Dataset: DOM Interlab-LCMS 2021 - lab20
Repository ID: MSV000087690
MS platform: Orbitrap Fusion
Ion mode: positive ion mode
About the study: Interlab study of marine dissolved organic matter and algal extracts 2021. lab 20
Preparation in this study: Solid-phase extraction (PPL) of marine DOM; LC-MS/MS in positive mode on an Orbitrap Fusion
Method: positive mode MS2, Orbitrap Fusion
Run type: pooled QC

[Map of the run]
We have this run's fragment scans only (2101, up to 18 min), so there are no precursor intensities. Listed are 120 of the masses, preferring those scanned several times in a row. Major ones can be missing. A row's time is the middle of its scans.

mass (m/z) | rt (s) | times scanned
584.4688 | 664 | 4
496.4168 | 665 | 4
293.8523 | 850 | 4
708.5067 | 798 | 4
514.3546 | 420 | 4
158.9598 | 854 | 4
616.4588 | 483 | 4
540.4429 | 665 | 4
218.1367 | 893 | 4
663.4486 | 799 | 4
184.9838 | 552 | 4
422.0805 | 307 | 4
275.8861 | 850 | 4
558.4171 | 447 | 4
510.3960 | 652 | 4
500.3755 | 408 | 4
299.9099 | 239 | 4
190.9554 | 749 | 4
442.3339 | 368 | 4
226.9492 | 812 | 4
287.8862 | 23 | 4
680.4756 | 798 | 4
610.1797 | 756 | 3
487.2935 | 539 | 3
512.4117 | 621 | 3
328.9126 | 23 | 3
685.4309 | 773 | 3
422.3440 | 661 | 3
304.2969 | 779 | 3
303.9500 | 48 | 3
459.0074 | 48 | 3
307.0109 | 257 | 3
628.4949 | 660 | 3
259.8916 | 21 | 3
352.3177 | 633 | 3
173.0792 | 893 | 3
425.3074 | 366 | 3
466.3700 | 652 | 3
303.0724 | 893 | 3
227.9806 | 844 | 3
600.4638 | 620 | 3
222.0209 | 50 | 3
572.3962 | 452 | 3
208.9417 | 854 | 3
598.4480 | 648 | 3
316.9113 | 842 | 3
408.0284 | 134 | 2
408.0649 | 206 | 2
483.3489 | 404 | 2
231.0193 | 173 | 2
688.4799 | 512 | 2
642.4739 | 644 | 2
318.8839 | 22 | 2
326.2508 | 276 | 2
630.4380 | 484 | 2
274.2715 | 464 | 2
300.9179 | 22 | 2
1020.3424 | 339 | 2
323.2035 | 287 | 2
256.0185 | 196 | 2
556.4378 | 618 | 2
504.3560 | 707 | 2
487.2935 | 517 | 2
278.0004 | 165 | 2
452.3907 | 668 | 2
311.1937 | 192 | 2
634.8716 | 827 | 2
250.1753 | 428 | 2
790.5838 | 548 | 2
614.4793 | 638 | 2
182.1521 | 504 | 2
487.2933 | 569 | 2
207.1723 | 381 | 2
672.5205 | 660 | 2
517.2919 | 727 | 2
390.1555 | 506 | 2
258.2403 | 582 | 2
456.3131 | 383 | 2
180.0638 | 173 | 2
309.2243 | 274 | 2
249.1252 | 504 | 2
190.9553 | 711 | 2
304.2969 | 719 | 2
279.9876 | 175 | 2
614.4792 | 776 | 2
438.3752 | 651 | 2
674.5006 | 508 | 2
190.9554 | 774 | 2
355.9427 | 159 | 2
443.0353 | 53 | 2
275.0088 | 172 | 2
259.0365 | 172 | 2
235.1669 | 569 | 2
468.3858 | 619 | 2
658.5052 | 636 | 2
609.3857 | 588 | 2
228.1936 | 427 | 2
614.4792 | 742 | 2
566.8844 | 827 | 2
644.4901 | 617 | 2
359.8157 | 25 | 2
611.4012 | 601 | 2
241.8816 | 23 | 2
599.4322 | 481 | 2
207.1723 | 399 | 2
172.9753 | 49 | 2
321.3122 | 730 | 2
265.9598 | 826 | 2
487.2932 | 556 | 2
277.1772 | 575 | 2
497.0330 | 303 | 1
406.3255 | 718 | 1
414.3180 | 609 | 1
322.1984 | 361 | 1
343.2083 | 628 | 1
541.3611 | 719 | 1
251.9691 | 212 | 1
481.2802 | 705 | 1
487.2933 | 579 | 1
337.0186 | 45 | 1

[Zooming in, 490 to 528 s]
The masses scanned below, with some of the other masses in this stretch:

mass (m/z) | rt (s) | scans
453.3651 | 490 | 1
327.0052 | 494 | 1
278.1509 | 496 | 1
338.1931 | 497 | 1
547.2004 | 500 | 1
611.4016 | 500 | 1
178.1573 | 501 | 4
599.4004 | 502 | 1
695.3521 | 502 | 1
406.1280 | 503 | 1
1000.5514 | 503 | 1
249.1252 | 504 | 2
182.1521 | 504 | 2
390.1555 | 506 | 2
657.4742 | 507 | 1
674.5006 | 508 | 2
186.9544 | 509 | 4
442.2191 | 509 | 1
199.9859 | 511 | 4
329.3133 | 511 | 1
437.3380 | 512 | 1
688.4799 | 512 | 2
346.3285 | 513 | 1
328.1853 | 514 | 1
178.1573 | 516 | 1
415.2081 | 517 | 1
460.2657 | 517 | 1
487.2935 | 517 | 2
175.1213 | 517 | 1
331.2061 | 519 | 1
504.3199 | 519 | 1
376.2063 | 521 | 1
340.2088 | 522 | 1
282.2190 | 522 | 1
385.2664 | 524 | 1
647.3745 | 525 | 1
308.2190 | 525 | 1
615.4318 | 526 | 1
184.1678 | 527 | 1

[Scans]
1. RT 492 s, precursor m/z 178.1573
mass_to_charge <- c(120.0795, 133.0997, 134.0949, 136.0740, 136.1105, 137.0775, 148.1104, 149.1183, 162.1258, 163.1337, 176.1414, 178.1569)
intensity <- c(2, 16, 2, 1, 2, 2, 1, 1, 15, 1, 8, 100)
Ion C12H20N+, likely [M+H]+ of C12H19N; structure open. Confidence 0.98. Class: Benzene and substituted derivatives.
Peaks:
120.0795 = C8H10N+
133.0997 = C10H13+
134.0949 = C9H12N+
136.1105 = C9H14N+
148.1104 = C10H14N+
162.1258 = C11H16N+
178.1569 = C12H20N+ (precursor)
Candidates for C12H19N [M+H]+, with the chance of each:
2,6-Diisopropylaniline, CC(C)c1cccc(C(C)C)c1N (31%)
none of these (69%)

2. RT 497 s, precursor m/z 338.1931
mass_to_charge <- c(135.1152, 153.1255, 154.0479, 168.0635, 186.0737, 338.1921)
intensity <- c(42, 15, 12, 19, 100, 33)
The ion is C18H28NO5+. Confidence 1.00.
Peaks:
135.1152 = C10H15+
153.1255 = C10H17O+
154.0479 = C7H8NO3+
168.0635 = C8H10NO3+
186.0737 = C8H12NO4+
338.1921 = C18H28NO5+ (precursor)

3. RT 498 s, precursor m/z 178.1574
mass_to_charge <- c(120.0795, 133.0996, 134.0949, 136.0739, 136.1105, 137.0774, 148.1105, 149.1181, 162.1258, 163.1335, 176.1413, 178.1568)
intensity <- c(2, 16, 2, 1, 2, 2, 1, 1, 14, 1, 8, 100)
Ion C12H20N+, likely [M+H]+ of C12H19N; structure open. Confidence 0.98. Class: Benzene and substituted derivatives.
Peaks:
120.0795 = C8H10N+
133.0996 = C10H13+
134.0949 = C9H12N+
136.1105 = C9H14N+
148.1105 = C10H14N+
162.1258 = C11H16N+
178.1568 = C12H20N+ (precursor)
Candidates for C12H19N [M+H]+, with the chance of each:
2,6-Diisopropylaniline, CC(C)c1cccc(C(C)C)c1N (31%)
none of these (69%)

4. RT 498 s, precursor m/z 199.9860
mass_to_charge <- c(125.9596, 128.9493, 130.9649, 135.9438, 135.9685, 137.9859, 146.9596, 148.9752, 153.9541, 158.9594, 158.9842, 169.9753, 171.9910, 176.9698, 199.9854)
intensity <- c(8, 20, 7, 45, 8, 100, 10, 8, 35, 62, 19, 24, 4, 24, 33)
Likely inorganic or metal-containing ion. Confidence 0.80.

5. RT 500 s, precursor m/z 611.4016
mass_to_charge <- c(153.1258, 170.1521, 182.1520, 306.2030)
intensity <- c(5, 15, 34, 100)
The ion at 306.2030 would be the monomer if this is a proton-bound dimer.

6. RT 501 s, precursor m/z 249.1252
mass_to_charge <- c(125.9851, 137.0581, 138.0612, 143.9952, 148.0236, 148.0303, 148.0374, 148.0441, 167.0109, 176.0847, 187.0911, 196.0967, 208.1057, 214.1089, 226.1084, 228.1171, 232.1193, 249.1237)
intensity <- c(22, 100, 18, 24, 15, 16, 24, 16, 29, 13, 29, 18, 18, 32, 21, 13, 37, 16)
Unknown.

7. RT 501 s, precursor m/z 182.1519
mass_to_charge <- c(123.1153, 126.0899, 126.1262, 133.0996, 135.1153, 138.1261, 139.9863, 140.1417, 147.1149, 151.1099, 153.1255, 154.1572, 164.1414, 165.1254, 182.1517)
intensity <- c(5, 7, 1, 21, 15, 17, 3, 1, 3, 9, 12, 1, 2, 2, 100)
The ion is C11H20NO+. Confidence 0.99.
Peaks:
123.1153 = C9H15+
126.0899 = C7H12NO+
126.1262 = C8H16N+
133.0996 = C10H13+
135.1153 = C10H15+
138.1261 = C9H16N+
140.1417 = C9H18N+
147.1149 = C11H15+
151.1099 = C10H15O+
153.1255 = C10H17O+
154.1572 = C10H20N+
164.1414 = C11H18N+
165.1254 = C11H17O+
182.1517 = C11H20NO+ (precursor)

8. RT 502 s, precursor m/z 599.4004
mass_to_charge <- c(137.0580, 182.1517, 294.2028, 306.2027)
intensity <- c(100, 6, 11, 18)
The ion is C35H55N2O6+. Confidence 0.97.
Peaks:
137.0580 = C8H9O2+
182.1517 = C11H20NO+
294.2028 = C17H28NO3+
306.2027 = C18H28NO3+

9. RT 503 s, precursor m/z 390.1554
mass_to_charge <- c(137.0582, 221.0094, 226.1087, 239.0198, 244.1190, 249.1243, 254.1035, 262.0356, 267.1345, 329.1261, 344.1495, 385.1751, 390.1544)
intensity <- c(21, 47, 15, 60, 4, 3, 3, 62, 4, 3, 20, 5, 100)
Mass differences fit CH2O2 to 344.1495.

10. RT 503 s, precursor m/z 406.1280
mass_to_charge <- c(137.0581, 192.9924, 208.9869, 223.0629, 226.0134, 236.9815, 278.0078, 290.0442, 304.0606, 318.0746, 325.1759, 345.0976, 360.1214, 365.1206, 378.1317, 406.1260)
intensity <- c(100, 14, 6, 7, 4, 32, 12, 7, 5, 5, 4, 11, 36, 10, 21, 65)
Mass differences fit CO to 378.1317, CH2O2 to 360.1214.

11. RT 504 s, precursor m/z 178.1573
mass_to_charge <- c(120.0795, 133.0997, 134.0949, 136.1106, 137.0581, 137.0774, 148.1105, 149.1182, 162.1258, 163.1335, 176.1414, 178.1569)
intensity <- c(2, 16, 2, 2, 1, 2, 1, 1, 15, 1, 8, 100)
Ion C12H20N+, likely [M+H]+ of C12H19N; structure open. Confidence 0.98. Class: Benzene and substituted derivatives.
Peaks:
120.0795 = C8H10N+
133.0997 = C10H13+
134.0949 = C9H12N+
136.1106 = C9H14N+
148.1105 = C10H14N+
162.1258 = C11H16N+
178.1569 = C12H20N+ (precursor)
Candidates for C12H19N [M+H]+, with the chance of each:
2,6-Diisopropylaniline, CC(C)c1cccc(C(C)C)c1N (31%)
none of these (69%)

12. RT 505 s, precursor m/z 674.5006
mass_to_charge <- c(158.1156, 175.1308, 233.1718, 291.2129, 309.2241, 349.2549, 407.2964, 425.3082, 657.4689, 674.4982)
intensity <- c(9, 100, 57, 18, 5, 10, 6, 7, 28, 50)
Tentatively PPG (11), CC(O)COC(C)COC(C)COC(C)COC(C)COC(C)COC(C)COC(C)COC(C)COC(C)COC(C)CO or a related isomer (C33H68O12, [M+NH4]+). Confidence 0.60.
Peaks:
158.1156 = C8H16NO2+
175.1308 = C9H19O3+
233.1718 = C12H25O4+
291.2129 = C15H31O5+
309.2241 = C15H33O6+
349.2549 = C18H37O6+
657.4689 = C33H69O12+
674.4982 = C33H72NO12+ (precursor)
Candidates for C33H68O12 [M+NH4]+, with the chance of each:
PPG (11), CC(O)COC(C)COC(C)COC(C)COC(C)COC(C)COC(C)COC(C)COC(C)COC(C)COC(C)CO (28%)
none of these (72%)

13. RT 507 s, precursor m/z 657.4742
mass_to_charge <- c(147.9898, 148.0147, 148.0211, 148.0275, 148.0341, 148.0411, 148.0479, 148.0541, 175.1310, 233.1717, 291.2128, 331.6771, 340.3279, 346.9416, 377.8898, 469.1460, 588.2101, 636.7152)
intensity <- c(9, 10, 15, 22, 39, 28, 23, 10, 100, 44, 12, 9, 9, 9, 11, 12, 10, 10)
Appears at about the same time as scan 12, and the two masses fit one molecule, C33H68O12, as [M+NH4]+ there and [M+H]+ here. The ion is then C33H69O12+.
Peaks:
175.1310 = C9H19O3+
233.1717 = C12H25O4+
291.2128 = C15H31O5+

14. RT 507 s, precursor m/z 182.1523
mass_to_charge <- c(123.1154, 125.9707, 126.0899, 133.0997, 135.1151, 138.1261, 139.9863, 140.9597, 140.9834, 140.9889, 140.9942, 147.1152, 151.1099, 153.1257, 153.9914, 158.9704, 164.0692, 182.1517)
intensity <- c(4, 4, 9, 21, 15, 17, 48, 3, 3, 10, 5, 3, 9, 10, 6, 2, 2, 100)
The ion is C11H20NO+. Confidence 0.99.
Peaks:
123.1154 = C9H15+
126.0899 = C7H12NO+
133.0997 = C10H13+
135.1151 = C10H15+
138.1261 = C9H16N+
147.1152 = C11H15+
151.1099 = C10H15O+
153.1257 = C10H17O+
182.1517 = C11H20NO+ (precursor)

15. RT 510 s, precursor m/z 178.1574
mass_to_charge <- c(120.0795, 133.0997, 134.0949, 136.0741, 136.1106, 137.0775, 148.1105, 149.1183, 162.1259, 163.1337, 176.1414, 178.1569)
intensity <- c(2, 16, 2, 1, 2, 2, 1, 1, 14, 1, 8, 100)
Ion C12H20N+, likely [M+H]+ of C12H19N; structure open. Confidence 0.98. Class: Benzene and substituted derivatives.
Peaks:
120.0795 = C8H10N+
133.0997 = C10H13+
134.0949 = C9H12N+
136.1106 = C9H14N+
148.1105 = C10H14N+
162.1259 = C11H16N+
178.1569 = C12H20N+ (precursor)
Candidates for C12H19N [M+H]+, with the chance of each:
2,6-Diisopropylaniline, CC(C)c1cccc(C(C)C)c1N (31%)
none of these (69%)

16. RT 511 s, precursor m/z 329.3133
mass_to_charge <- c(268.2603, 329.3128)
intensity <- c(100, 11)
The ion is C19H41N2O2+. Confidence 0.96.
Peaks:
268.2603 = C17H34NO+
329.3128 = C19H41N2O2+ (precursor)
Candidates for C19H40N2O2 [M+H]+, with the chance of each:
N,N-dimethyl-3-(tetradecanoylamino)propan-1-amine oxide, CCCCCCCCCCCCCC(=O)NCCC[N+](C)(C)[O-] (28%)
none of these (72%)

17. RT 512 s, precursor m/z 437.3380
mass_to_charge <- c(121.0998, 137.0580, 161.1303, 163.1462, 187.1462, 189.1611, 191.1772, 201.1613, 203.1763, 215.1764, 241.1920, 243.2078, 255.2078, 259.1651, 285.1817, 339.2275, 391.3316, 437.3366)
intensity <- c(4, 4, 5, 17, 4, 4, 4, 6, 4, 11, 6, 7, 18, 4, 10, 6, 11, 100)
Ion formula probably C30H45O2+. Confidence 0.80.
Peaks:
121.0998 = C9H13+
137.0580 = C8H9O2+
161.1303 = C12H17+
163.1462 = C12H19+
187.1462 = C14H19+
189.1611 = C14H21+
191.1772 = C14H23+
201.1613 = C15H21+
203.1763 = C15H23+
215.1764 = C16H23+
241.1920 = C18H25+
243.2078 = C18H27+
255.2078 = C19H27+
285.1817 = C19H25O2+
339.2275 = C23H31O2+
391.3316 = C29H43+
437.3366 = C30H45O2+ (precursor)

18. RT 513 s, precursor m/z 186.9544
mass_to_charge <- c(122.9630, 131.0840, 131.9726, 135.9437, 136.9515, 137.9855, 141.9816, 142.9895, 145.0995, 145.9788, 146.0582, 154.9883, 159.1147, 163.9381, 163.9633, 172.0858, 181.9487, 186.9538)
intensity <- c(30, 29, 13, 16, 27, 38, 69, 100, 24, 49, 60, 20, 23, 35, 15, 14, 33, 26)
Likely inorganic or metal-containing ion. Confidence 0.80.

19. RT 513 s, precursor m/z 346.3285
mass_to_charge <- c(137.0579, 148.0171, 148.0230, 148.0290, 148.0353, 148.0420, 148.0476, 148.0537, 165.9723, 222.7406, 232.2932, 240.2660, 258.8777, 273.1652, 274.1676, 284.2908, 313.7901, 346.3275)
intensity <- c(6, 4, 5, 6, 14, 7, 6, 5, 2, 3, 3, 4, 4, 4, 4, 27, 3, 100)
Ion formula probably C20H44NO3+.

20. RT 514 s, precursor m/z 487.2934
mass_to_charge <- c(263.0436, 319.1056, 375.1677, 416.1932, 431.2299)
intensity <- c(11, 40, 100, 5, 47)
[M+H]+ of C29H43O4P; best candidate, uncertain: CC(C)(C)c1cc2c(c(C(C)(C)C)c1)OP(=O)(O)Oc1c(cc(C(C)(C)C)cc1C(C)(C)C)C2. Confidence 0.53. Class: Organic phosphoric acids and derivatives.
Peaks:
263.0436 = C13H12O4P+
319.1056 = C17H20O4P+
375.1677 = C21H28O4P+
431.2299 = C25H36O4P+
Candidates for C29H43O4P [M+H]+, with the chance of each:
CC(C)(C)c1cc2c(c(C(C)(C)C)c1)OP(=O)(O)Oc1c(cc(C(C)(C)C)cc1C(C)(C)C)C2 (53%)
CC(C)(C)c1ccc2c(C(C)(C)C)c1Cc1c(C(C)(C)C)ccc(c1C(C)(C)C)OP(=O)(O)O2 (4%)
COP1(=O)Oc2c(cc(C(C)(C)C)cc2C(C)(C)C)-c2cc(C(C)(C)C)cc(C(C)(C)C)c2O1 (4%)
CC(C)(C)c1cc2c(c(C(C)(C)C)c1)Cc1c(cc(C(C)(C)C)cc1C(C)(C)C)OP(=O)(O)O2 (4%)
none of these (35%)

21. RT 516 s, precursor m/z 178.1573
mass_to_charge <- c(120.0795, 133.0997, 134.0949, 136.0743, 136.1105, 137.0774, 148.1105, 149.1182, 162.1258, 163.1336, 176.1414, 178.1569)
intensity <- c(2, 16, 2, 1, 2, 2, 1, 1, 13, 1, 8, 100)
Ion C12H20N+, likely [M+H]+ of C12H19N; structure open. Confidence 0.98.
Peaks:
120.0795 = C8H10N+
133.0997 = C10H13+
134.0949 = C9H12N+
136.1105 = C9H14N+
148.1105 = C10H14N+
162.1258 = C11H16N+
178.1569 = C12H20N+ (precursor)
Candidates for C12H19N [M+H]+, with the chance of each:
2,6-Diisopropylaniline, CC(C)c1cccc(C(C)C)c1N (31%)
none of these (69%)

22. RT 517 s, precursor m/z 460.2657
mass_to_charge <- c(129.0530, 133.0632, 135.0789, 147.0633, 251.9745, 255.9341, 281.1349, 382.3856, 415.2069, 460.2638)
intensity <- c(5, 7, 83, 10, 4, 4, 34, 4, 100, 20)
Mass differences fit C2H7N to 415.2069. Candidate ion formulas, none certain: C26H38NO6+ 0.42.

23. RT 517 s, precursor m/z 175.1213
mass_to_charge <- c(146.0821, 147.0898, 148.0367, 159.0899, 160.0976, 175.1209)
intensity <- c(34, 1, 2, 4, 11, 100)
Ion C11H15N2+, likely [M+H]+ of C11H14N2; structure open. Confidence 0.91.
Peaks:
146.0821 = C9H10N2+•
147.0898 = C9H11N2+
159.0899 = C10H11N2+
160.0976 = C10H12N2+•
175.1209 = C11H15N2+ (precursor)
Candidates, with the chance of each:
6-methyl-2-propyl-1H-benzimidazole, CCCc1nc2ccc(C)cc2[nH]1 as [M+H]+ (19%)
1-ethyl-2,3-dimethylbenzimidazol-3-ium, CCn1c(C)[n+](C)c2ccccc21 as [M]+ (3%)
none of these (78%)

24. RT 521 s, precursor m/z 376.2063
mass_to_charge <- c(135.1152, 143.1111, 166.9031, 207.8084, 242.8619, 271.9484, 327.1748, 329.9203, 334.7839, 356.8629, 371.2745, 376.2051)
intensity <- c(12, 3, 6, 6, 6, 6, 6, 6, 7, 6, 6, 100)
Ion formula probably C19H31NNaO5+. This ion alone may not settle the call.

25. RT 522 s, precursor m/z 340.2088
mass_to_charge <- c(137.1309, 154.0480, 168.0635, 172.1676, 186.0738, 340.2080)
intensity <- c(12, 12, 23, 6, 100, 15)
The ion is C18H30NO5+. Confidence 1.00.
Peaks:
137.1309 = C10H17+
154.0480 = C7H8NO3+
168.0635 = C8H10NO3+
172.1676 = C10H22NO+
186.0738 = C8H12NO4+
340.2080 = C18H30NO5+ (precursor)

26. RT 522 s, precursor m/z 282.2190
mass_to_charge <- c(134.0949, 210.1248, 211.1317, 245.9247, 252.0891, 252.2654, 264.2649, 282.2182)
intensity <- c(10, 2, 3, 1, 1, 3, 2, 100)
Ion C20H28N+, likely [M+H]+ of C20H27N; structure open. Confidence 0.85.
Peaks:
134.0949 = C9H12N+
210.1248 = C15H16N+
282.2182 = C20H28N+ (precursor)

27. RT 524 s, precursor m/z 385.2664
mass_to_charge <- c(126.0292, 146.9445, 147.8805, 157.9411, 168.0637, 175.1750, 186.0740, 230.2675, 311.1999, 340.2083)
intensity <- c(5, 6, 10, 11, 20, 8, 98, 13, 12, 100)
Mass differences fit C2H7N to 340.2083. Candidate ion formulas, none certain: C20H37N2O5+ 0.41.

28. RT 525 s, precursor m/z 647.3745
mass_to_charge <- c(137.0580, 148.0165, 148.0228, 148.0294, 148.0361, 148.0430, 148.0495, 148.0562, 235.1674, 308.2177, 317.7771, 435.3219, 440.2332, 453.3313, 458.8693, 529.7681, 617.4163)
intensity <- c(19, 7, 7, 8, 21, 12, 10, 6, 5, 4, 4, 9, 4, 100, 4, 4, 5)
Ion C36H55O10+, likely [M+H]+ of C36H54O10; structure open. Confidence 0.76.
Peaks:
137.0580 = C8H9O2+
235.1674 = C15H23O2+
435.3219 = C30H43O2+
453.3313 = C30H45O3+
Candidates for C36H54O10 [M+H]+, with the chance of each:
CC1(C(=O)O)CCC2(C)CCC3(C)C(=CC(=O)C4C5(C)CCC(OC6OC(C(=O)O)C(O)C(O)C6O)C(C)(C)C5CCC43C)C2C1 (13%)
none of these (87%)

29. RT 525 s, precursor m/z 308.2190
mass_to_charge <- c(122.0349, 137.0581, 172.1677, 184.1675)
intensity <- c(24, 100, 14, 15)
The ion is C18H30NO3+. Confidence 1.00.
Peaks:
122.0349 = C7H6O2+•
137.0581 = C8H9O2+
172.1677 = C10H22NO+
184.1675 = C11H22NO+

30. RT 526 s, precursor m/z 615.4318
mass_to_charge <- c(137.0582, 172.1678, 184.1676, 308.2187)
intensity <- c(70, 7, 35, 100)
The ion is C36H59N2O6+. Confidence 0.99. Class: Phenols.
Peaks:
137.0582 = C8H9O2+
172.1678 = C10H22NO+
184.1676 = C11H22NO+
308.2187 = C18H30NO3+

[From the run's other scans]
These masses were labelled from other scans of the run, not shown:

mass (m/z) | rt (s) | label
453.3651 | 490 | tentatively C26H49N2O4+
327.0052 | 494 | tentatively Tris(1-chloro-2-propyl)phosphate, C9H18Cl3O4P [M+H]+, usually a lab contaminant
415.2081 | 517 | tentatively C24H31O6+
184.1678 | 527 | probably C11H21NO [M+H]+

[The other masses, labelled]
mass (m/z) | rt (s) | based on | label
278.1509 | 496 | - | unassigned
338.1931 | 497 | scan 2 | C18H28NO5+
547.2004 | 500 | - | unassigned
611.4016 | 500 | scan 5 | unassigned
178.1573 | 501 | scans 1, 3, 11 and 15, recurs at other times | probably C12H19N [M+H]+ (perhaps background, or a peak's tail)
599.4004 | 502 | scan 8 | C35H55N2O6+
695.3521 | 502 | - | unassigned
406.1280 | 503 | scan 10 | unassigned
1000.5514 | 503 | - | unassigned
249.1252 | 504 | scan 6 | unassigned
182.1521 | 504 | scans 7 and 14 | C11H20NO+
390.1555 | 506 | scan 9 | unassigned
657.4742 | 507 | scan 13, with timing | probably [M+H]+ of the molecule that gives 674.5006 (tentatively PPG (11) or an isomer), usually a lab contaminant
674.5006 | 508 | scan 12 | tentatively PPG (11) or an isomer, C33H68O12 [M+NH4]+, usually a lab contaminant
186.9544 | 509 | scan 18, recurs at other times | probably an inorganic or metal-containing ion (perhaps background, or a peak's tail)
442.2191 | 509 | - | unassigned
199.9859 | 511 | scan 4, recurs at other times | probably an inorganic or metal-containing ion (perhaps background, or a peak's tail)
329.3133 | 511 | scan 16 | C19H41N2O2+
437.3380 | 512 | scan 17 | tentatively C30H45O2+
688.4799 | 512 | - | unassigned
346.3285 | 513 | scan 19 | tentatively C20H44NO3+
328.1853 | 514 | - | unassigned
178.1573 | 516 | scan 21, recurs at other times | probably C12H19N [M+H]+ (perhaps background, or a peak's tail)
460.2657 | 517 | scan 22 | unassigned
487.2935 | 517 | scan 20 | tentatively CC(C)(C)c1cc2c(c(C(C)(C)C)c1)OP(=O)(O)Oc1c(cc(C(C)(C)C)cc1C(C)(C)C)C2, C29H43O4P [M+H]+, usually a lab contaminant
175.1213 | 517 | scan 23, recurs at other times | probably C11H14N2 [M+H]+ (perhaps background, or a peak's tail)
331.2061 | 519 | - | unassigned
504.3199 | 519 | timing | probably [M+NH4]+ of the molecule that gives 487.2935 (C29H43O4P), usually a lab contaminant
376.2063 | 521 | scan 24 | tentatively C19H31NNaO5+
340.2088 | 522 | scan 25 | C18H30NO5+
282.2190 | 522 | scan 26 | probably C20H27N [M+H]+
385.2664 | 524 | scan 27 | unassigned
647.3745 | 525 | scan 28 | probably C36H54O10 [M+H]+
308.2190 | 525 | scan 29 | C18H30NO3+
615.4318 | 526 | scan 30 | C36H59N2O6+

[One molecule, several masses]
- At 508 s, 2 masses probably come from one molecule, tentatively PPG (11) or an isomer (C33H68O12), usually a lab contaminant: 674.5006 [M+NH4]+ and 657.4742 [M+H]+.
- At 517 s, 2 masses probably come from one molecule, tentatively CC(C)(C)c1cc2c(c(C(C)(C)C)c1)OP(=O)(O)Oc1c(cc(C(C)(C)C)cc1C(C)(C)C)C2 (C29H43O4P), usually a lab contaminant: 487.2935 [M+H]+ and 504.3199 [M+NH4]+.